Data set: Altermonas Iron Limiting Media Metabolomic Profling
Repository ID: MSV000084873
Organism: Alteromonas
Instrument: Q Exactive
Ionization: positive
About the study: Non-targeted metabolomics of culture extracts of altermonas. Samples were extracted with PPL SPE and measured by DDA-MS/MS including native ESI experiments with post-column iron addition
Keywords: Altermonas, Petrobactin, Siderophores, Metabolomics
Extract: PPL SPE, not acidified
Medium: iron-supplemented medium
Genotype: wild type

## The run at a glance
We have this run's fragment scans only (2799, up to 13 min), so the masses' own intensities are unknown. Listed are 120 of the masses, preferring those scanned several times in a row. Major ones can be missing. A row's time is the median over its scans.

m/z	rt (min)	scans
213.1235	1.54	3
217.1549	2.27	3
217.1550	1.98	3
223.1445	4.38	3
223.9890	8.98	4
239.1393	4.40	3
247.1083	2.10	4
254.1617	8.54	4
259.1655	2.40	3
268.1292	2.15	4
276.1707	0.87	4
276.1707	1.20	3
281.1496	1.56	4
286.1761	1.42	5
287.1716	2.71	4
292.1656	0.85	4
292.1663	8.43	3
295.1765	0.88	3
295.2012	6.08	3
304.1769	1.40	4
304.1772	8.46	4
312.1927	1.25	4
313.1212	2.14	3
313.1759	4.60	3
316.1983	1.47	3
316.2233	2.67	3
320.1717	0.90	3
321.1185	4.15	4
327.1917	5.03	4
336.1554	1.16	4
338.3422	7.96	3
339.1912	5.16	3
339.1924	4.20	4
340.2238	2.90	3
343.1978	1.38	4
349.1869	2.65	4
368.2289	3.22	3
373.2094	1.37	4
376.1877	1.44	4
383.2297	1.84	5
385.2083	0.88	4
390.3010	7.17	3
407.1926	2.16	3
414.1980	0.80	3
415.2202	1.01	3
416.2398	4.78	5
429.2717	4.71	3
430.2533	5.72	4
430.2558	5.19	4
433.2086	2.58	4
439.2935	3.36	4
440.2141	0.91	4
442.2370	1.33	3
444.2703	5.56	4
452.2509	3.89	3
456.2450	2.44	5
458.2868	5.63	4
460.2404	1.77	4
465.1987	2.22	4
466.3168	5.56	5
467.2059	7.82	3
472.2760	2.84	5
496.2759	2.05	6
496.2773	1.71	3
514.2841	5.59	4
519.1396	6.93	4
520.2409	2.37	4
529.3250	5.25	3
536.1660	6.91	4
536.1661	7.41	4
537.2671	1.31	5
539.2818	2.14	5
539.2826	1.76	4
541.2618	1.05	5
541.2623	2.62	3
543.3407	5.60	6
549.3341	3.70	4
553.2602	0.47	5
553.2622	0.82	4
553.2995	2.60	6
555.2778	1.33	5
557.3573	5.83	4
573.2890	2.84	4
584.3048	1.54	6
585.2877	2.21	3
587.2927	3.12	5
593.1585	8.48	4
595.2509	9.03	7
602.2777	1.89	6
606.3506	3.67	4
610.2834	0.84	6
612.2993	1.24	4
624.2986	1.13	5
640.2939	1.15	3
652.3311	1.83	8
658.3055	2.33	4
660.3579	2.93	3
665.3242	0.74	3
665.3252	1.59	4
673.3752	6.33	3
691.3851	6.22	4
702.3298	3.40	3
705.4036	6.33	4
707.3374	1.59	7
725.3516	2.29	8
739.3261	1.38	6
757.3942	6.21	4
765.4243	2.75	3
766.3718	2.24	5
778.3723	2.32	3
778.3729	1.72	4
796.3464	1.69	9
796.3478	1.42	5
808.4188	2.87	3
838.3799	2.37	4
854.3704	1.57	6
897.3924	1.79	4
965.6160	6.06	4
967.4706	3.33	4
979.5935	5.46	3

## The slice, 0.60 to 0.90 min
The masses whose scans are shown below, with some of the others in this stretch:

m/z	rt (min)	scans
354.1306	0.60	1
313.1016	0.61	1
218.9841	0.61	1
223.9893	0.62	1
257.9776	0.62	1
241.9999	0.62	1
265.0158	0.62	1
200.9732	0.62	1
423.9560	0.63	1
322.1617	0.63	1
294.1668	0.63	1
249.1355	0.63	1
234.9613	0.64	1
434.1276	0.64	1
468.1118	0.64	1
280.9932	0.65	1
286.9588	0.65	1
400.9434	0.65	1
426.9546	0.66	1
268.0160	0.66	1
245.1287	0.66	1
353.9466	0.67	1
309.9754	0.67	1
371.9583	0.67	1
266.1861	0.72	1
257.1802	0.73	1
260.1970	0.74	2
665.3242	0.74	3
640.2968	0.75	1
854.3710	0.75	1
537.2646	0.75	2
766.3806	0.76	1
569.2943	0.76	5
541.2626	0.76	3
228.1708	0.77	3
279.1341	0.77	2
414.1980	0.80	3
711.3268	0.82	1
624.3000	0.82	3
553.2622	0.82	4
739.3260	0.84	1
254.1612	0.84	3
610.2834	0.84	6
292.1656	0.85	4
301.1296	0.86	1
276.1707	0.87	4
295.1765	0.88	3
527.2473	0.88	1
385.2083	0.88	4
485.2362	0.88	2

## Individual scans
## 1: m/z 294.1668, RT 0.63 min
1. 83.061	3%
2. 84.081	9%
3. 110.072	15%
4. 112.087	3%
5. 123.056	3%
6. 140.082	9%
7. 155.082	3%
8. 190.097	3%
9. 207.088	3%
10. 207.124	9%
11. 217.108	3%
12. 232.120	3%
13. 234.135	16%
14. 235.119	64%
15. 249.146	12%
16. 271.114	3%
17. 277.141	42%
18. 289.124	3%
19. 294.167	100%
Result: C12H20N7O2+; most likely C12H19N7O2 as [M+H]+. No structure assigned.
Fragment ions: 83.061 = C4H7N2+; 84.081 = C5H10N+; 110.072 = C5H8N3+; 112.087 = C5H10N3+; 123.056 = C6H7N2O+; 140.082 = C6H10N3O+; 155.082 = C7H11N2O2+; 190.097 = C10H12N3O+; 207.088 = C9H11N4O2+ loss of C3H9N3; 207.124 = C10H15N4O+ loss of C2H5N3O; 217.108 = C11H13N4O+ loss of CH7N3O; 232.120 = C11H14N5O+ loss of CH6N2O; 234.135 = C11H16N5O+ loss of CH4N2O; 235.119 = C11H15N4O2+ loss of CH5N3; 249.146 = C11H17N6O+ loss of CH3NO; 277.141 = C12H17N6O2+ loss of NH3; 294.167 = C12H20N7O2+ (precursor)
Possible structures for C12H19N7O2 [M+H]+ (probability): 20% N=C(N)NCCCC1NC(=O)C(Cc2cnc[nH]2)NC1=O (in silico); 80% not listed

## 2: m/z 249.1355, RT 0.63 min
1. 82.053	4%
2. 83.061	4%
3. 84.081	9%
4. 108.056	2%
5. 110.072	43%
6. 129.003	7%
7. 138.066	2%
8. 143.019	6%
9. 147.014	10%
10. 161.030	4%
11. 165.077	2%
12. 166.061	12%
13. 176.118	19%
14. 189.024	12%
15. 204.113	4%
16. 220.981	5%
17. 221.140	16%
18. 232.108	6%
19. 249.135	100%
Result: Composition C12H17N4O2+; not identified further.
Fragment ions: 83.061 = C4H7N2+; 84.081 = C5H10N+; 108.056 = C5H6N3+; 110.072 = C5H8N3+; 138.066 = C6H8N3O+; 165.077 = C7H9N4O+ loss of C5H8O; 166.061 = C7H8N3O2+ loss of C5H9N; 176.118 = C10H14N3+ loss of C2H3NO2; 204.113 = C11H14N3O+ loss of CH3NO; 232.108 = C12H14N3O2+ loss of NH3; 249.135 = C12H17N4O2+ (precursor)

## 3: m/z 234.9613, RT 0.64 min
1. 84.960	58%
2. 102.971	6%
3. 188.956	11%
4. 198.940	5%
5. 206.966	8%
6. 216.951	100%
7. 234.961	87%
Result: Likely inorganic or metal-containing ion.

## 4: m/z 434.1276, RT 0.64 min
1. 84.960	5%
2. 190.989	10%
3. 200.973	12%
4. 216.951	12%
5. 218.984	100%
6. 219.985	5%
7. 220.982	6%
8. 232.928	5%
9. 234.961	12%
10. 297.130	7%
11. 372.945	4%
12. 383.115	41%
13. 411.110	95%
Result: Likely metal adduct ion.

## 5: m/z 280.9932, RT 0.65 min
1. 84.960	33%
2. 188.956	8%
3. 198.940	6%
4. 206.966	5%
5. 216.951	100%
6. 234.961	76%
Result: Likely inorganic or metal-containing ion.

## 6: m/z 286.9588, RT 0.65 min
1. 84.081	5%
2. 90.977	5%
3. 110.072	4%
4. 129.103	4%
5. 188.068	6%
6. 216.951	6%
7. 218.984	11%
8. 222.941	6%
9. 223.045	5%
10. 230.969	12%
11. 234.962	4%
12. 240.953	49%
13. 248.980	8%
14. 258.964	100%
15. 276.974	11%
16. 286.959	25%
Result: Likely inorganic or metal-containing ion.

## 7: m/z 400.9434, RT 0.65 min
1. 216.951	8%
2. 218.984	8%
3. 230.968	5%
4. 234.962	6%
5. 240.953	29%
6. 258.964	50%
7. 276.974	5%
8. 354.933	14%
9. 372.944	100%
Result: Likely inorganic or metal-containing ion.

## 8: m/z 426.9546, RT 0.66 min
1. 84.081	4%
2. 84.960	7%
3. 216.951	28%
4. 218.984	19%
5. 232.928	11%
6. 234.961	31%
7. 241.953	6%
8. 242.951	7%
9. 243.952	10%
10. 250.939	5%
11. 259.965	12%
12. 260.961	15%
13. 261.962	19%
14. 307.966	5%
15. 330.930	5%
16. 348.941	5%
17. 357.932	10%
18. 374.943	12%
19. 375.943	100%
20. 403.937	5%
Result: Likely inorganic or metal-containing ion.

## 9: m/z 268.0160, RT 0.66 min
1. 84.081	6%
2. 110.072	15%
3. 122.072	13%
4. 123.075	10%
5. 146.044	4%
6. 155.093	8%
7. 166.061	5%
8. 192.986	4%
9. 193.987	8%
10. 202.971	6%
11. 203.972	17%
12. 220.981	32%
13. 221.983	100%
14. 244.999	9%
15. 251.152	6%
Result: Likely inorganic or metal-containing ion.

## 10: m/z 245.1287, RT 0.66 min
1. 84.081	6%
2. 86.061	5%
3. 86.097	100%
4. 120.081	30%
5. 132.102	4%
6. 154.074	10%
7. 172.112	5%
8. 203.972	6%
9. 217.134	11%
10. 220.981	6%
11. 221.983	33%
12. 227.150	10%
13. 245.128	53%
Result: Likely cyclo(L-Phe-D-Pro), O=C1NC(Cc2ccccc2)C(=O)N2CCCC12 or a close isomer (C14H16N2O2, [M+H]+).
Fragment ions: 84.081 = C5H10N+; 86.061 = C4H8NO+; 86.097 = C5H12N+; 120.081 = C8H10N+; 154.074 = C7H10N2O2+•; 172.112 = C12H14N+ loss of C2H3NO2; 217.134 = C13H17N2O+ loss of CO; 245.128 = C14H17N2O2+ (precursor)

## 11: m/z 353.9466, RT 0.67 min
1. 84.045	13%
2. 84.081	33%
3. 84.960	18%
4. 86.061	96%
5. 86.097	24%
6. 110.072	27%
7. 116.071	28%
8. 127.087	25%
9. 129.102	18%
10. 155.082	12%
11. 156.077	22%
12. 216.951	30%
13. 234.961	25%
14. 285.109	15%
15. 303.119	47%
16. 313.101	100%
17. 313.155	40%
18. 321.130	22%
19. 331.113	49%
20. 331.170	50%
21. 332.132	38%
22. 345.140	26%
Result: Low-mass fragments fit 127.087 C6H11N2O+, 116.071 C5H10NO2+, 86.097 C5H12N+, 86.061 C4H8NO+, 84.081 C5H10N+, 84.045 C4H6NO+. Possible markers: 86.097 (leucine or isoleucine immonium), 84.081 (lysine or pipecolate immonium).

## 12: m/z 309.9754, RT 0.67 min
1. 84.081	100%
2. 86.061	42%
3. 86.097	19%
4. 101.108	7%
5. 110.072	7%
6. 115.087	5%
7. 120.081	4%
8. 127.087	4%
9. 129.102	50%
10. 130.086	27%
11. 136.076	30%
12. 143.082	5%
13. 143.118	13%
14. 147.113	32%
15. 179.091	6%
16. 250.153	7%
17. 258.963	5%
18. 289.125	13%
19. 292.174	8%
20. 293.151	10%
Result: Likely inorganic or metal-containing ion. A better scan would help confirm this.

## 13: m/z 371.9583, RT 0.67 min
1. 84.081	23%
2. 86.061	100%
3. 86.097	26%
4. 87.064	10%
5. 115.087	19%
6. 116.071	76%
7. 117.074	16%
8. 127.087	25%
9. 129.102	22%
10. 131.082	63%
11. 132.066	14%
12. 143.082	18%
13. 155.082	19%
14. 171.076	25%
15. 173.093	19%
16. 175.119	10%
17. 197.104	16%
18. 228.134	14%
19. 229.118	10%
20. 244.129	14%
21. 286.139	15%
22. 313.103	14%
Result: Low-mass fragments fit 171.076 C7H11N2O3+, 143.082 C6H11N2O2+, 132.066 C5H10NO3+, 131.082 C5H11N2O2+, 129.102 C6H13N2O+, 127.087 C6H11N2O+, 116.071 C5H10NO2+, 115.087 C5H11N2O+, 86.097 C5H12N+, 86.061 C4H8NO+, 84.081 C5H10N+. Possible markers: 86.097 (leucine or isoleucine immonium), 84.081 (lysine or pipecolate immonium).

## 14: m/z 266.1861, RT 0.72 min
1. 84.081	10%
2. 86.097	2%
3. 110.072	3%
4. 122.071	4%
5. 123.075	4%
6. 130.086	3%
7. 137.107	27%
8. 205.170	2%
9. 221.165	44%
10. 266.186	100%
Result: Best ion formula, uncertain: C14H24N3O2+. Another ion of the same compound would help confirm this.
Fragment ions: 84.081 = C5H10N+; 86.097 = C5H12N+; 110.072 = C5H8N3+; 122.071 = C6H8N3+; 130.086 = C6H12NO2+; 137.107 = C8H13N2+; 205.170 = C13H21N2+ loss of CH3NO2; 221.165 = C13H21N2O+ loss of CH3NO; 266.186 = C14H24N3O2+ (precursor)

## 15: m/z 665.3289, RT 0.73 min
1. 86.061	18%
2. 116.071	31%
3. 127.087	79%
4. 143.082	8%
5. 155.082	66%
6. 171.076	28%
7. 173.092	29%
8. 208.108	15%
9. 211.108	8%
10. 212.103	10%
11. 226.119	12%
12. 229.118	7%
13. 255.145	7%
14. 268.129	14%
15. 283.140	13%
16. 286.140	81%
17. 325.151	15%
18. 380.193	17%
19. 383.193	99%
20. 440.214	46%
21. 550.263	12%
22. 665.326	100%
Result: C29H45N8O10+; most likely C29H44N8O10 as [M+H]+. No structure assigned. Likely class: Polypeptides.
Fragment ions: 86.061 = C4H8NO+; 116.071 = C5H10NO2+; 127.087 = C6H11N2O+; 143.082 = C6H11N2O2+; 155.082 = C7H11N2O2+; 171.076 = C7H11N2O3+; 173.092 = C7H13N2O3+; 208.108 = C10H14N3O2+; 211.108 = C10H15N2O3+; 212.103 = C9H14N3O3+; 226.119 = C10H16N3O3+; 229.118 = C10H17N2O4+; 268.129 = C12H18N3O4+; 440.214 = C19H30N5O7+; 665.326 = C29H45N8O10+ (precursor)
Possible structures for C29H44N8O10 [M+H]+ (probability): 15% CC(NC(=O)C1CCCN1C(=O)CN)C(=O)NCC(=O)N1CCCC1C(=O)N1CC(O)CC1C(=O)NCC(=O)N1CCCC1C(=O)O (in silico); 85% not listed

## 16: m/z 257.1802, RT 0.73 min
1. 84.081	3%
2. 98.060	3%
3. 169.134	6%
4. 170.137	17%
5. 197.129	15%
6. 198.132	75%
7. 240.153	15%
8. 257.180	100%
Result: Best ion formula, uncertain: C11H22N5O2+. The selected precursor is its M+1 isotope peak.

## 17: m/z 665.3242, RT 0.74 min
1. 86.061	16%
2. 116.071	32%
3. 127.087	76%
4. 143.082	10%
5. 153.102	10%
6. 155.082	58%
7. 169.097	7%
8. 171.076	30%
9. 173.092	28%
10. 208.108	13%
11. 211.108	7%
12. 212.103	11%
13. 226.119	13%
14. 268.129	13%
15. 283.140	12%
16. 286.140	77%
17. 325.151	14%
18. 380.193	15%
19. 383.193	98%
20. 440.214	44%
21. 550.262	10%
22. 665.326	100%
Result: C29H45N8O10+; most likely C29H44N8O10 as [M+H]+. No structure assigned. Likely class: Polypeptides.
Fragment ions: 86.061 = C4H8NO+; 116.071 = C5H10NO2+; 127.087 = C6H11N2O+; 143.082 = C6H11N2O2+; 153.102 = C8H13N2O+; 155.082 = C7H11N2O2+; 169.097 = C8H13N2O2+; 171.076 = C7H11N2O3+; 173.092 = C7H13N2O3+; 208.108 = C10H14N3O2+; 211.108 = C10H15N2O3+; 212.103 = C9H14N3O3+; 226.119 = C10H16N3O3+; 440.214 = C19H30N5O7+; 665.326 = C29H45N8O10+ (precursor)
Possible structures for C29H44N8O10 [M+H]+ (probability): 15% CC(NC(=O)C1CCCN1C(=O)CN)C(=O)NCC(=O)N1CCCC1C(=O)N1CC(O)CC1C(=O)NCC(=O)N1CCCC1C(=O)O (in silico); 85% not listed

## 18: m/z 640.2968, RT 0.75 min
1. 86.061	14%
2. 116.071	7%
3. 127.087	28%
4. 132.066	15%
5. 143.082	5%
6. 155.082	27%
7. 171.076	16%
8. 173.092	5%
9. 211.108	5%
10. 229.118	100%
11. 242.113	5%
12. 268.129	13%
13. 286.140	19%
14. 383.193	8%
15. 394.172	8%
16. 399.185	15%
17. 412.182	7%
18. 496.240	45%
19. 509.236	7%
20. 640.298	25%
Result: C27H42N7O11+; most likely C27H41N7O11 as [M+H]+. No structure assigned.
Fragment ions: 86.061 = C4H8NO+; 116.071 = C5H10NO2+; 127.087 = C6H11N2O+; 132.066 = C5H10NO3+; 143.082 = C6H11N2O2+; 155.082 = C7H11N2O2+; 171.076 = C7H11N2O3+; 173.092 = C7H13N2O3+; 211.108 = C10H15N2O3+; 229.118 = C10H17N2O4+; 242.113 = C10H16N3O4+; 286.140 = C12H20N3O5+; 496.240 = C22H34N5O8+; 640.298 = C27H42N7O11+ (precursor)

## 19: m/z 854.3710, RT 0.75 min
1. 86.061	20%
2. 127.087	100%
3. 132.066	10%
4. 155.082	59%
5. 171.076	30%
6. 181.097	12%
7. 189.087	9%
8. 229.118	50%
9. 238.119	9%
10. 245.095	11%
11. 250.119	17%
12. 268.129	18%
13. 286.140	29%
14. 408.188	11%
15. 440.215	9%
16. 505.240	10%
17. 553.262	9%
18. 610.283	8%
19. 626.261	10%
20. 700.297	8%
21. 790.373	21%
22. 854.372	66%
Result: [M+H]+ of C36H55N9O13S; a weak lead is CSCCC(NC(=O)C1CC(O)CN1C(=O)CNC(=O)C1CCCN1C(=O)C1CC(O)CN1)C(=O)NCC(=O)N1CC(O)CC1C(=O)N1CCCC1C(=O)NCC(=O)O or something close to it.
Fragment ions: 86.061 = C4H8NO+; 127.087 = C6H11N2O+; 132.066 = C5H10NO3+; 155.082 = C7H11N2O2+; 171.076 = C7H11N2O3+; 189.087 = C7H13N2O4+; 854.372 = C36H56N9O13S+ (precursor)

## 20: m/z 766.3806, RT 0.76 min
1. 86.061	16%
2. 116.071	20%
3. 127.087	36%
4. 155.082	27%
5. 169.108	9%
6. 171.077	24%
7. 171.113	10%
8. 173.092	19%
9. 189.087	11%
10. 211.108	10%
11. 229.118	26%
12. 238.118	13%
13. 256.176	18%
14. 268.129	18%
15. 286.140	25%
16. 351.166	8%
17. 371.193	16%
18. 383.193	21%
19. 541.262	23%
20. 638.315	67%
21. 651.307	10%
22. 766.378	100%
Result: Low-mass fragments fit 173.092 C7H13N2O3+, 171.077 C7H11N2O3+, 116.071 C5H10NO2+, 86.061 C4H8NO+.

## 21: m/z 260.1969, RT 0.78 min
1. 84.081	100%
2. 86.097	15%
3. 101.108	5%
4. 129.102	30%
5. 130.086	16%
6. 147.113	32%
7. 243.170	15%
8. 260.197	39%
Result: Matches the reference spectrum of H-Lys-Leu-OH. Formula C12H25N3O3, ion [M+H]+, structure OC(=O)C(CC(C)C)NC(=O)C(N)CCCCN. The spectrum does not separate it from Lysyl-Isoleucine (CCC(C)C(NC(=O)C(N)CCCCN)C(=O)O). (Organic acids and derivatives / Carboxylic acids and derivatives).
Fragment ions: 84.081 = C5H10N+; 86.097 = C5H12N+; 101.108 = C5H13N2+; 129.102 = C6H13N2O+; 130.086 = C6H12NO2+; 147.113 = C6H15N2O2+; 243.170 = C12H23N2O3+ loss of NH3; 260.197 = C12H26N3O3+ (precursor)

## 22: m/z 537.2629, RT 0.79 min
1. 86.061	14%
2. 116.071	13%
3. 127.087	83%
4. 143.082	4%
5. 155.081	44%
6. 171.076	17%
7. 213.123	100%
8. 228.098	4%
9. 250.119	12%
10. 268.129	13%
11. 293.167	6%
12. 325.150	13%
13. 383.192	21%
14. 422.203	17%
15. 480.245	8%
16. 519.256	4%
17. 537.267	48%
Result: Low-mass fragments fit 171.076 C7H11N2O3+, 116.071 C5H10NO2+, 86.061 C4H8NO+.

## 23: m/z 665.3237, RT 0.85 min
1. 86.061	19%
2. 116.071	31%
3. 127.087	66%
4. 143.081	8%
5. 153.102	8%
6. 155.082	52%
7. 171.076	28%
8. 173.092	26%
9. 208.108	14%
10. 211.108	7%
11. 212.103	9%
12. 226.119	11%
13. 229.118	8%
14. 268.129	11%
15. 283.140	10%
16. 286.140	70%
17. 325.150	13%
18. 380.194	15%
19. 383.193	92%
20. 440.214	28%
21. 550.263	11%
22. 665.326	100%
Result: C29H45N8O10+; most likely C29H44N8O10 as [M+H]+. No structure assigned. Likely class: Polypeptides.
Fragment ions: 86.061 = C4H8NO+; 116.071 = C5H10NO2+; 127.087 = C6H11N2O+; 143.081 = C6H11N2O2+; 153.102 = C8H13N2O+; 155.082 = C7H11N2O2+; 171.076 = C7H11N2O3+; 173.092 = C7H13N2O3+; 208.108 = C10H14N3O2+; 211.108 = C10H15N2O3+; 212.103 = C9H14N3O3+; 226.119 = C10H16N3O3+; 229.118 = C10H17N2O4+; 268.129 = C12H18N3O4+; 440.214 = C19H30N5O7+; 665.326 = C29H45N8O10+ (precursor)
Possible structures for C29H44N8O10 [M+H]+ (probability): 15% CC(NC(=O)C1CCCN1C(=O)CN)C(=O)NCC(=O)N1CCCC1C(=O)N1CC(O)CC1C(=O)NCC(=O)N1CCCC1C(=O)O (in silico); 85% not listed

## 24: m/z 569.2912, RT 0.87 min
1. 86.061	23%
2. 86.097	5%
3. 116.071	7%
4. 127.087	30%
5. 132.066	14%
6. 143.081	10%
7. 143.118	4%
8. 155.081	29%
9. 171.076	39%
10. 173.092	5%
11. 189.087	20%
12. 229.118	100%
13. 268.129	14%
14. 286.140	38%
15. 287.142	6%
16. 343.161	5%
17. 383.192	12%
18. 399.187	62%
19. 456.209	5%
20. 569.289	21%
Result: C25H41N6O9+; most likely C25H40N6O9 as [M+H]+. No structure assigned.
Fragment ions: 86.061 = C4H8NO+; 86.097 = C5H12N+; 116.071 = C5H10NO2+; 127.087 = C6H11N2O+; 132.066 = C5H10NO3+; 143.081 = C6H11N2O2+; 143.118 = C7H15N2O+; 155.081 = C7H11N2O2+; 171.076 = C7H11N2O3+; 173.092 = C7H13N2O3+; 189.087 = C7H13N2O4+; 229.118 = C10H17N2O4+; 268.129 = C12H18N3O4+; 286.140 = C12H20N3O5+; 343.161 = C14H23N4O6+; 383.192 = C17H27N4O6+; 399.187 = C17H27N4O7+; 456.209 = C19H30N5O8+; 569.289 = C25H41N6O9+ (precursor)
Possible structures for C25H40N6O9 [M+H]+ (probability): 8% CC(C)CC(NC(=O)CN)C(=O)N1CC(O)CC1C(=O)NCC(=O)N1CCCC1C(=O)N1CC(O)CC1C(=O)O (in silico); 3% CCC(C)C(NC(=O)CN)C(=O)N1CC(O)CC1C(=O)NCC(=O)N1CCCC1C(=O)N1CC(O)CC1C(=O)O (in silico); 89% not listed

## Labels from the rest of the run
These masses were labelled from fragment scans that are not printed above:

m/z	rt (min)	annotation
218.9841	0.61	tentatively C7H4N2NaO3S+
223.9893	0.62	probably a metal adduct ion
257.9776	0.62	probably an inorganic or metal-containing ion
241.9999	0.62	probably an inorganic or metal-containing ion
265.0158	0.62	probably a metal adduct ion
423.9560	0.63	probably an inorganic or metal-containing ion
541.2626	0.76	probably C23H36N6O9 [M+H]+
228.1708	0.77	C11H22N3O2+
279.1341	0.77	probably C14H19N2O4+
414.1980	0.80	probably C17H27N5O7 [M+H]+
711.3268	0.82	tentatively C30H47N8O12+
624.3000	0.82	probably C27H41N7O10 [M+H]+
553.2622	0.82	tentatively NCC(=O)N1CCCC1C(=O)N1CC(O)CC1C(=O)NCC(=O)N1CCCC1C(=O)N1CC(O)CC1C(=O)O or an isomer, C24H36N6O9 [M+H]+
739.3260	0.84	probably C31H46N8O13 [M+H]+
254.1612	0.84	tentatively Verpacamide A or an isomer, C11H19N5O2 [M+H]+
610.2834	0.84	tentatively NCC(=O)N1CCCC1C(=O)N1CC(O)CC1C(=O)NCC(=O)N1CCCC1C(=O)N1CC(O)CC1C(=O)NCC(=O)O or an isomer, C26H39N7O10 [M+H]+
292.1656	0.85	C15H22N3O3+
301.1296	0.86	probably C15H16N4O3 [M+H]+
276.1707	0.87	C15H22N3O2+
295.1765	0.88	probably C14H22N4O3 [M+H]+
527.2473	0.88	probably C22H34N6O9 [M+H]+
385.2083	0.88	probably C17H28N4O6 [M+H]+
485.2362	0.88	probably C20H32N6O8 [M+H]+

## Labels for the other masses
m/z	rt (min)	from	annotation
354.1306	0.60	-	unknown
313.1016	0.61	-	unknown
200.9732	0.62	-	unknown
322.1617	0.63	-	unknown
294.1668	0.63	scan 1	probably C12H19N7O2 [M+H]+
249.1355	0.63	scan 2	C12H17N4O2+
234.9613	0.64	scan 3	probably an inorganic or metal-containing ion
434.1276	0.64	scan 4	probably a metal adduct ion
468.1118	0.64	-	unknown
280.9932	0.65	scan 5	probably an inorganic or metal-containing ion
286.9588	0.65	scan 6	probably an inorganic or metal-containing ion
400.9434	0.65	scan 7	probably an inorganic or metal-containing ion
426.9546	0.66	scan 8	probably an inorganic or metal-containing ion
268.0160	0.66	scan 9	probably an inorganic or metal-containing ion
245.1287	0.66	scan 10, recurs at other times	likely cyclo(L-Phe-D-Pro) or an isomer, C14H16N2O2 [M+H]+ (perhaps background, or a peak's tail)
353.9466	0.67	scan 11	unknown
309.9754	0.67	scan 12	probably an inorganic or metal-containing ion
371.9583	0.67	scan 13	unknown
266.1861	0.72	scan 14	tentatively C14H24N3O2+
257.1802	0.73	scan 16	perhaps an isotope peak of C11H22N5O2+
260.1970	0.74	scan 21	putatively H-Lys-Leu-OH or an isomer, C12H25N3O3 [M+H]+
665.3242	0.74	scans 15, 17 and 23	probably C29H44N8O10 [M+H]+
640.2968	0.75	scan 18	probably C27H41N7O11 [M+H]+
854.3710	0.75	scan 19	tentatively CSCCC(NC(=O)C1CC(O)CN1C(=O)CNC(=O)C1CCCN1C(=O)C1CC(O)CN1)C(=O)NCC(=O)N1CC(O)CC1C(=O)N1CCCC1C(=O)NCC(=O)O or an isomer, C36H55N9O13S [M+H]+
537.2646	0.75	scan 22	unknown
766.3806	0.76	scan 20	unknown
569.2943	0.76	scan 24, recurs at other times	probably C25H40N6O9 [M+H]+ (perhaps background, or a peak's tail)